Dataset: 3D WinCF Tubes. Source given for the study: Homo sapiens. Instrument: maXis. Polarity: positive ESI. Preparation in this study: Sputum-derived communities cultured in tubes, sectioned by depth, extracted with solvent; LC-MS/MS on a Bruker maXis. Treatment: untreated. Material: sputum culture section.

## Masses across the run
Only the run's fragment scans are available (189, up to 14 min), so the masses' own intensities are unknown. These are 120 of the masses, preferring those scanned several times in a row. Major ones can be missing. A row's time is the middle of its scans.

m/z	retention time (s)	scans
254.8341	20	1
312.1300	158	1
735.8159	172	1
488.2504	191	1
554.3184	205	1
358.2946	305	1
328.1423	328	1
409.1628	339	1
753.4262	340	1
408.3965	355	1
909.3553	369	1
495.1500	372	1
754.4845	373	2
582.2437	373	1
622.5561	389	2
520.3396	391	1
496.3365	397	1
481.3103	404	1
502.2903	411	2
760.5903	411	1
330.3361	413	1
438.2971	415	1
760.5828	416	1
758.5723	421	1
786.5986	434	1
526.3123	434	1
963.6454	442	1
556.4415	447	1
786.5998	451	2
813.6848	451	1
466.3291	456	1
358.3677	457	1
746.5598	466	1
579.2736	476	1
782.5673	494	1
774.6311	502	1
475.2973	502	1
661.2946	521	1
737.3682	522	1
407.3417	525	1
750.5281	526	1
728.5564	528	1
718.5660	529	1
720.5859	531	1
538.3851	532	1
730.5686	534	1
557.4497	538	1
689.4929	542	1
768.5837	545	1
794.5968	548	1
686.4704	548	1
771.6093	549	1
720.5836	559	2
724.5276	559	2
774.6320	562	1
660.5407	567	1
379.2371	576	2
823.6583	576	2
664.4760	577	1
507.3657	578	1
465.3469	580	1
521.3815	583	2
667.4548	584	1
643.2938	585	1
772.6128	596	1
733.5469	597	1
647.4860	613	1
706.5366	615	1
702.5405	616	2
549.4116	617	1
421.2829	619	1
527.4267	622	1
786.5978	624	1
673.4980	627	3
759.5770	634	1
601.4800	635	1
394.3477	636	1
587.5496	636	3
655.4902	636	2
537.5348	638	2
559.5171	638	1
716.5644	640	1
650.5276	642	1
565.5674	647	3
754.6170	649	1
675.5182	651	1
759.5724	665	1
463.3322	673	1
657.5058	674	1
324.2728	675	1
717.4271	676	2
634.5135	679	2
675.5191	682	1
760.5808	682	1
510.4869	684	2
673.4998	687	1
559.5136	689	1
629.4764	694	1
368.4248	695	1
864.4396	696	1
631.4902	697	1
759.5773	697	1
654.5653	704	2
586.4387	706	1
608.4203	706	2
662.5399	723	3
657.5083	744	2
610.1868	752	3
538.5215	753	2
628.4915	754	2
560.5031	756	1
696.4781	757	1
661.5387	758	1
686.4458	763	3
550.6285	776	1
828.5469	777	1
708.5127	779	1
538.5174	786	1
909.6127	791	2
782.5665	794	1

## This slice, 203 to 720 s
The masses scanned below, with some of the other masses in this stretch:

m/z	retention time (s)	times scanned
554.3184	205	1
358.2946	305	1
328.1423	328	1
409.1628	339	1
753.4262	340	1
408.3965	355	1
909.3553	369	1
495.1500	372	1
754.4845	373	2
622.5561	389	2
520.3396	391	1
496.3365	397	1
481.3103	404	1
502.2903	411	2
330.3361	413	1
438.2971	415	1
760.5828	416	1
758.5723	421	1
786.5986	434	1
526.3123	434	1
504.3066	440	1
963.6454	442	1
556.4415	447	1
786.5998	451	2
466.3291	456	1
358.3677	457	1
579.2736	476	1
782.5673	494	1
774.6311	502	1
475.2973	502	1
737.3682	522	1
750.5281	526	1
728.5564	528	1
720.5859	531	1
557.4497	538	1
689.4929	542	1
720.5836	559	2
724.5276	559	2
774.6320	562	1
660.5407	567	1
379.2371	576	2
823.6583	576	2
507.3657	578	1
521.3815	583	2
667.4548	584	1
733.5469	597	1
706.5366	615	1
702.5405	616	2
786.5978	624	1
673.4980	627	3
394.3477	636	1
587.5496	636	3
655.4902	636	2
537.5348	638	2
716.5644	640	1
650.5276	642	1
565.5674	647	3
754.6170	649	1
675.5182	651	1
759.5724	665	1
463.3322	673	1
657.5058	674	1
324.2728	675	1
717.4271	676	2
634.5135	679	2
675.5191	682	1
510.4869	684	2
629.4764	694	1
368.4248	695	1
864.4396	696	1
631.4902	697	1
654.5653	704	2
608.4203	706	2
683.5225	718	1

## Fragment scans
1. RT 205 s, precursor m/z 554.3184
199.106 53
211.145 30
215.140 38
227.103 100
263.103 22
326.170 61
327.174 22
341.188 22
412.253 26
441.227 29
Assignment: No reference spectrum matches. No confident formula.

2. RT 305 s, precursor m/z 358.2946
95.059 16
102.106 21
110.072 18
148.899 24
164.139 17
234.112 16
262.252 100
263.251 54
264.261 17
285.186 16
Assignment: Tentative composition C20H40NO4+. Much of the strong signal is not assigned to this ion.

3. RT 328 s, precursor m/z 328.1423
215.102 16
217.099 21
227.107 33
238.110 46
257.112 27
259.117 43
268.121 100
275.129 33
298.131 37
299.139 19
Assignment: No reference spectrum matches. No confident formula. Losses from the precursor: CH2O to 298.131, C2H4O2 to 268.121.

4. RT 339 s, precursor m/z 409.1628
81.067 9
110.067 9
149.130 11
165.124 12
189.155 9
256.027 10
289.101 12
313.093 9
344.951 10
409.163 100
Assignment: Tentative composition C22H26NaO6+.

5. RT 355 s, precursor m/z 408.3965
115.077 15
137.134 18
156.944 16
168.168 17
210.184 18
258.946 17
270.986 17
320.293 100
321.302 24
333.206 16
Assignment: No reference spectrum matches. Formula candidates: C25H50N3O+ 0.18.

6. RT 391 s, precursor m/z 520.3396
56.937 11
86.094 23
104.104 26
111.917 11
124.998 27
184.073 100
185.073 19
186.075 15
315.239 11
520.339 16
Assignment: A weak lead: LPC 18:2, C26H50NO7P, [M+H]+.
Peak assignments:
124.998 = C2H6O4P+
520.339 = C26H51NO7P+ precursor

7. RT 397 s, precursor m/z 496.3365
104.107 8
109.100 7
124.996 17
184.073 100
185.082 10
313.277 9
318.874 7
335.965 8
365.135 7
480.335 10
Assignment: LPC 16:0, C24H50NO7P, [M+H]+; lysophosphatidylcholine by its class-specific fragments.
Peak assignments:
104.107 = C5H14NO+
109.100 = C8H13+
185.082 = C9H13O4+

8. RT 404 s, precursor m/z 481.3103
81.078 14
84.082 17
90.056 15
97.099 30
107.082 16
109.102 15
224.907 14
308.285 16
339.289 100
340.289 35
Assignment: Tentative composition C23H47NO7P+. What was isolated is the M+1 isotope of that ion.

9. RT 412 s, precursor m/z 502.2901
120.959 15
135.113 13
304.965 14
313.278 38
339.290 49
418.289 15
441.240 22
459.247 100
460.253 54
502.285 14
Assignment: Likely the lipid LPE 18:1 (C23H46NO7P, [M+Na]+).
Peak assignments:
339.290 = C21H39O3+
459.247 = C21H41NaO7P+ loss of C2H5N
502.285 = C23H46NNaO7P+ precursor

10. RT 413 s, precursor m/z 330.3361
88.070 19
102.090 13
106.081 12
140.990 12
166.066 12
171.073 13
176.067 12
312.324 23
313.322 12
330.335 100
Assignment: Ion formula C20H44NO2+; adduct and structure open.

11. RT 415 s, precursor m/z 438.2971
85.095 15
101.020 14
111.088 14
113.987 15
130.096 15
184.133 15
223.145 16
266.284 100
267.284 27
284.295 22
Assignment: Ion formula C21H45NO6P+; adduct and structure open. This scan alone may not settle the call.
Peak assignments:
184.133 = C10H18NO2+
223.145 = C10H24O3P+
266.284 = C18H36N+
284.295 = C18H38NO+

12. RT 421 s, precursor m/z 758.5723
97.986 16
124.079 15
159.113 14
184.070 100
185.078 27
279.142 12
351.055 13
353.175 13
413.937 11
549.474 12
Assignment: Tentative composition C42H81NO8P+.

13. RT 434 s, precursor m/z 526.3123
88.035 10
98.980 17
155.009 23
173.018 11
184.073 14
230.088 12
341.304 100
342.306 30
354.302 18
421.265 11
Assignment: A weak lead: LPS 18:0, C24H48NO9P, [M+H]+.
Peak assignments:
155.009 = C3H8O5P+
341.304 = C21H41O3+

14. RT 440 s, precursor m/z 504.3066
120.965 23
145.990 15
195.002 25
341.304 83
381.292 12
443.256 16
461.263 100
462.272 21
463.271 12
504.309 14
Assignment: A weak lead: LPE 18:0, C23H48NO7P, [M+Na]+.
Peak assignments:
195.002 = C3H9NaO6P+
341.304 = C21H41O3+
461.263 = C21H43NaO7P+ loss of C2H5N
504.309 = C23H48NNaO7P+ precursor

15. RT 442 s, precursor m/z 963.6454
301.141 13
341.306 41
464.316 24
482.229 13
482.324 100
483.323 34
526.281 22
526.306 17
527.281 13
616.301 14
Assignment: Appears at about the same time as scan 14, and the two masses fit one molecule, C23H48NO7P, as [M+Na]+ there and [2M+H]+ here. So this ion is probably C46H97N2O14P2+.

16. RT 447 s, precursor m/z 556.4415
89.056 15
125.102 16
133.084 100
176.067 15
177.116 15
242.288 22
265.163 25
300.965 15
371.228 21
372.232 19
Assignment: Likely formula C28H58O9 ([M+NH4]+, ion C28H62NO9+).

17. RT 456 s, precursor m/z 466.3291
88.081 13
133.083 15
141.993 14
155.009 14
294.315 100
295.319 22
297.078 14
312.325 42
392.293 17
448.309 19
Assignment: A weak lead: LPE O-18:1, C23H48NO6P, [M+H]+.
Peak assignments:
155.009 = C3H8O5P+
294.315 = C20H40N+
312.325 = C20H42NO+
392.293 = C20H43NO4P+ loss of C3H6O2

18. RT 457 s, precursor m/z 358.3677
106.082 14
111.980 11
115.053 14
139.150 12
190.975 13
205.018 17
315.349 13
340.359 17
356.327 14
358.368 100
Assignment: Tentative composition C22H48NO2+.

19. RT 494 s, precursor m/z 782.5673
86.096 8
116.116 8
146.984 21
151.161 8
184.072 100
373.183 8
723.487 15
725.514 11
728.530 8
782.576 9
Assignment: Likely the lipid PC 36:4 (C44H80NO8P, [M+H]+).
Peak assignments:
86.096 = C5H12N+
146.984 = C4H4O4P+
725.514 = C41H74O8P+ loss of C3H7N
728.530 = C44H75NO5P+ loss of 3 H2O
782.576 = C44H81NO8P+ precursor

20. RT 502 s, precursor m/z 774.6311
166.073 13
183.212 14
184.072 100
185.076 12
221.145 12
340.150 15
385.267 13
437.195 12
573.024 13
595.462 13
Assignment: Likely the lipid PC O-36:1 (C44H88NO7P, [M+H]+). This scan alone may not settle the call.
Peak assignments:
340.150 = C13H27NO7P+

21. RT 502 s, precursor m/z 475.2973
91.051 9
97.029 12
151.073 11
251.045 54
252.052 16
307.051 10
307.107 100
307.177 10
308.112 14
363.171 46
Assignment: Tentative composition C28H44O4P+.
Peak assignments:
251.045 = C12H12O4P+
307.107 = C16H20O4P+
363.171 = C20H28O4P+
Chance of each structure for C28H43O4P [M+H]+:
CC(C)(C)CC(C)(C)c1ccc(OP(=O)(O)Oc2ccc(C(C)(C)CC(C)(C)C)cc2)cc1 (0.31)
bis(2,4-ditert-butylphenyl) hydrogen phosphate, CC(C)(C)c1ccc(OP(=O)(O)Oc2ccc(C(C)(C)C)cc2C(C)(C)C)c(C(C)(C)C)c1 (0.13)
none of these (0.56)

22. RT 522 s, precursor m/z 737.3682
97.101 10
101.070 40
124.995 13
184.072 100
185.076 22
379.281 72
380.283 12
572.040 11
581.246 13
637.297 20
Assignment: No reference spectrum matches. No confident formula. Small ions: 101.070 C4H9N2O+, 97.101 C7H13+.

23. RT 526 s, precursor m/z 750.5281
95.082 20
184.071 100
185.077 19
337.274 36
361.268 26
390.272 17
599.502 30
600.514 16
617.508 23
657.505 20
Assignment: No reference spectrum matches. No confident formula.

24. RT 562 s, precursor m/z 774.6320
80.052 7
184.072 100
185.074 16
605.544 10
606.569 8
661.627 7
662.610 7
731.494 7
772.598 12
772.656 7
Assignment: [M+H]+ of PC O-36:1, C44H88NO7P (rule-based lipid annotation).
Peak assignments:
605.544 = C39H73O4+
661.627 = C40H86O4P+

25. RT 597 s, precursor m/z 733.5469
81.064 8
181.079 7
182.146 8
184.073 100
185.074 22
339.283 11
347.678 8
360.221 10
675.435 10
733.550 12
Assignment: Tentative composition C39H78N2O8P+.

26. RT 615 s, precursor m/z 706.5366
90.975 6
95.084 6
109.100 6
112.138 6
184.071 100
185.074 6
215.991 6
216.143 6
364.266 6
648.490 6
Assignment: Level 3: PC 30:0 | C38H76NO8P | [M+H]+. Sum composition; the individual chains are not resolved.
Peak assignments:
95.084 = C7H11+
109.100 = C8H13+
648.490 = C35H71NO7P+ loss of C3H6O

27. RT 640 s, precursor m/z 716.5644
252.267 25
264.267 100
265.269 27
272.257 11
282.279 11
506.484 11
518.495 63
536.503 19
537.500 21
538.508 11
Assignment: Tentative: HexCer 34:1;O3 (C40H77NO9, [M+H]+). Sum composition; the individual chains are not resolved. Compound class: hexosylceramide.
Peak assignments:
252.267 = C17H34N+
264.267 = C18H34N+
272.257 = C16H34NO2+
282.279 = C18H36NO+
536.503 = C34H66NO3+

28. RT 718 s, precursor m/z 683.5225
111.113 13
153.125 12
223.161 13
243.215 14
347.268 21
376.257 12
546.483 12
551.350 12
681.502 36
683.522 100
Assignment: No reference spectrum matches. No confident formula.

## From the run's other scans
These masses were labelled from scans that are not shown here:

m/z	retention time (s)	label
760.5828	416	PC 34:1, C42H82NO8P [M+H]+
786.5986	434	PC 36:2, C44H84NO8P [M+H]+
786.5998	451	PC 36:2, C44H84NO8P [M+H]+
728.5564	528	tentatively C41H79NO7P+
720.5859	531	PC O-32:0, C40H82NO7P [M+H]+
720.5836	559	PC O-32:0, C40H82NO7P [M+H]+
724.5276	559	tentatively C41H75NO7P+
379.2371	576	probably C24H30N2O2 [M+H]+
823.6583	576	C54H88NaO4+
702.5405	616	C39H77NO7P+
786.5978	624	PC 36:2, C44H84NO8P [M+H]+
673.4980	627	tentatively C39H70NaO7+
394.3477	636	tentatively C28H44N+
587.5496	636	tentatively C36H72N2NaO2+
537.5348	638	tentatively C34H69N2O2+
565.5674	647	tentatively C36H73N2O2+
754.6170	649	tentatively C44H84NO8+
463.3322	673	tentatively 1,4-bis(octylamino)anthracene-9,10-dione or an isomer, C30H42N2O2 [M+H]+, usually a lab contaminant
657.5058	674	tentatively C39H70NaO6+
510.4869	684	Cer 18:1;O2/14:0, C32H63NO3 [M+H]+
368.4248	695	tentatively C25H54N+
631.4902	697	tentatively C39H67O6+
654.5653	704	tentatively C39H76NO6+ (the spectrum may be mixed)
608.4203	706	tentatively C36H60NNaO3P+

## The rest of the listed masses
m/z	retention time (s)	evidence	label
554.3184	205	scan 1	unknown
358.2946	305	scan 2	tentatively C20H40NO4+ (the spectrum may be mixed)
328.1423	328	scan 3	unknown
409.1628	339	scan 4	tentatively C22H26NaO6+
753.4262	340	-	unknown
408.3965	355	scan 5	unknown
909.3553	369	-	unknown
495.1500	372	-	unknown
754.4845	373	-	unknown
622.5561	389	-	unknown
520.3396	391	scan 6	tentatively LPC 18:2, C26H50NO7P [M+H]+
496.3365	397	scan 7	LPC 16:0, C24H50NO7P [M+H]+
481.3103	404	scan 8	perhaps an isotope peak of C23H47NO7P+
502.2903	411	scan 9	likely LPE 18:1, C23H46NO7P [M+Na]+
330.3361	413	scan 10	probably C20H44NO2+
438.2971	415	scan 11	probably C21H45NO6P+
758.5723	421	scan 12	tentatively C42H81NO8P+
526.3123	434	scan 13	tentatively LPS 18:0, C24H48NO9P [M+H]+
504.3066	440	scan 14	tentatively LPE 18:0, C23H48NO7P [M+Na]+
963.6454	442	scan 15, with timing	probably [2M+H]+ of the molecule that gives 504.3066 (tentatively LPE 18:0)
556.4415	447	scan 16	probably C28H58O9 [M+NH4]+
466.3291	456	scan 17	tentatively LPE O-18:1, C23H48NO6P [M+H]+
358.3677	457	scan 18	tentatively C22H48NO2+
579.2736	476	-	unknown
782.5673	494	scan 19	likely PC 36:4, C44H80NO8P [M+H]+
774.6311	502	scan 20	likely PC O-36:1, C44H88NO7P [M+H]+
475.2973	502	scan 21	tentatively C28H44O4P+
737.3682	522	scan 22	unknown
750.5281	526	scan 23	unknown
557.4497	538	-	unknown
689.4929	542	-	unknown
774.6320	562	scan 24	PC O-36:1, C44H88NO7P [M+H]+
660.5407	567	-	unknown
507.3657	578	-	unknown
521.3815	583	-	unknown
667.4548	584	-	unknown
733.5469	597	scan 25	tentatively C39H78N2O8P+
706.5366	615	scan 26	PC 30:0, C38H76NO8P [M+H]+
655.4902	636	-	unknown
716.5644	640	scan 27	tentatively HexCer 34:1;O3 or an isomer, C40H77NO9 [M+H]+
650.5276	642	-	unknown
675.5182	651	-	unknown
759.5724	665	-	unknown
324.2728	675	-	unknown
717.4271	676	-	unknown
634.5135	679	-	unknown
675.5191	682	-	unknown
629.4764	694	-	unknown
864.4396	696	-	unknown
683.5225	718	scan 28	unknown

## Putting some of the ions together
- At 440 s, 2 masses probably come from one molecule, tentatively LPE 18:0 (C23H48NO7P): 504.3066 [M+Na]+ and 963.6454 [2M+H]+.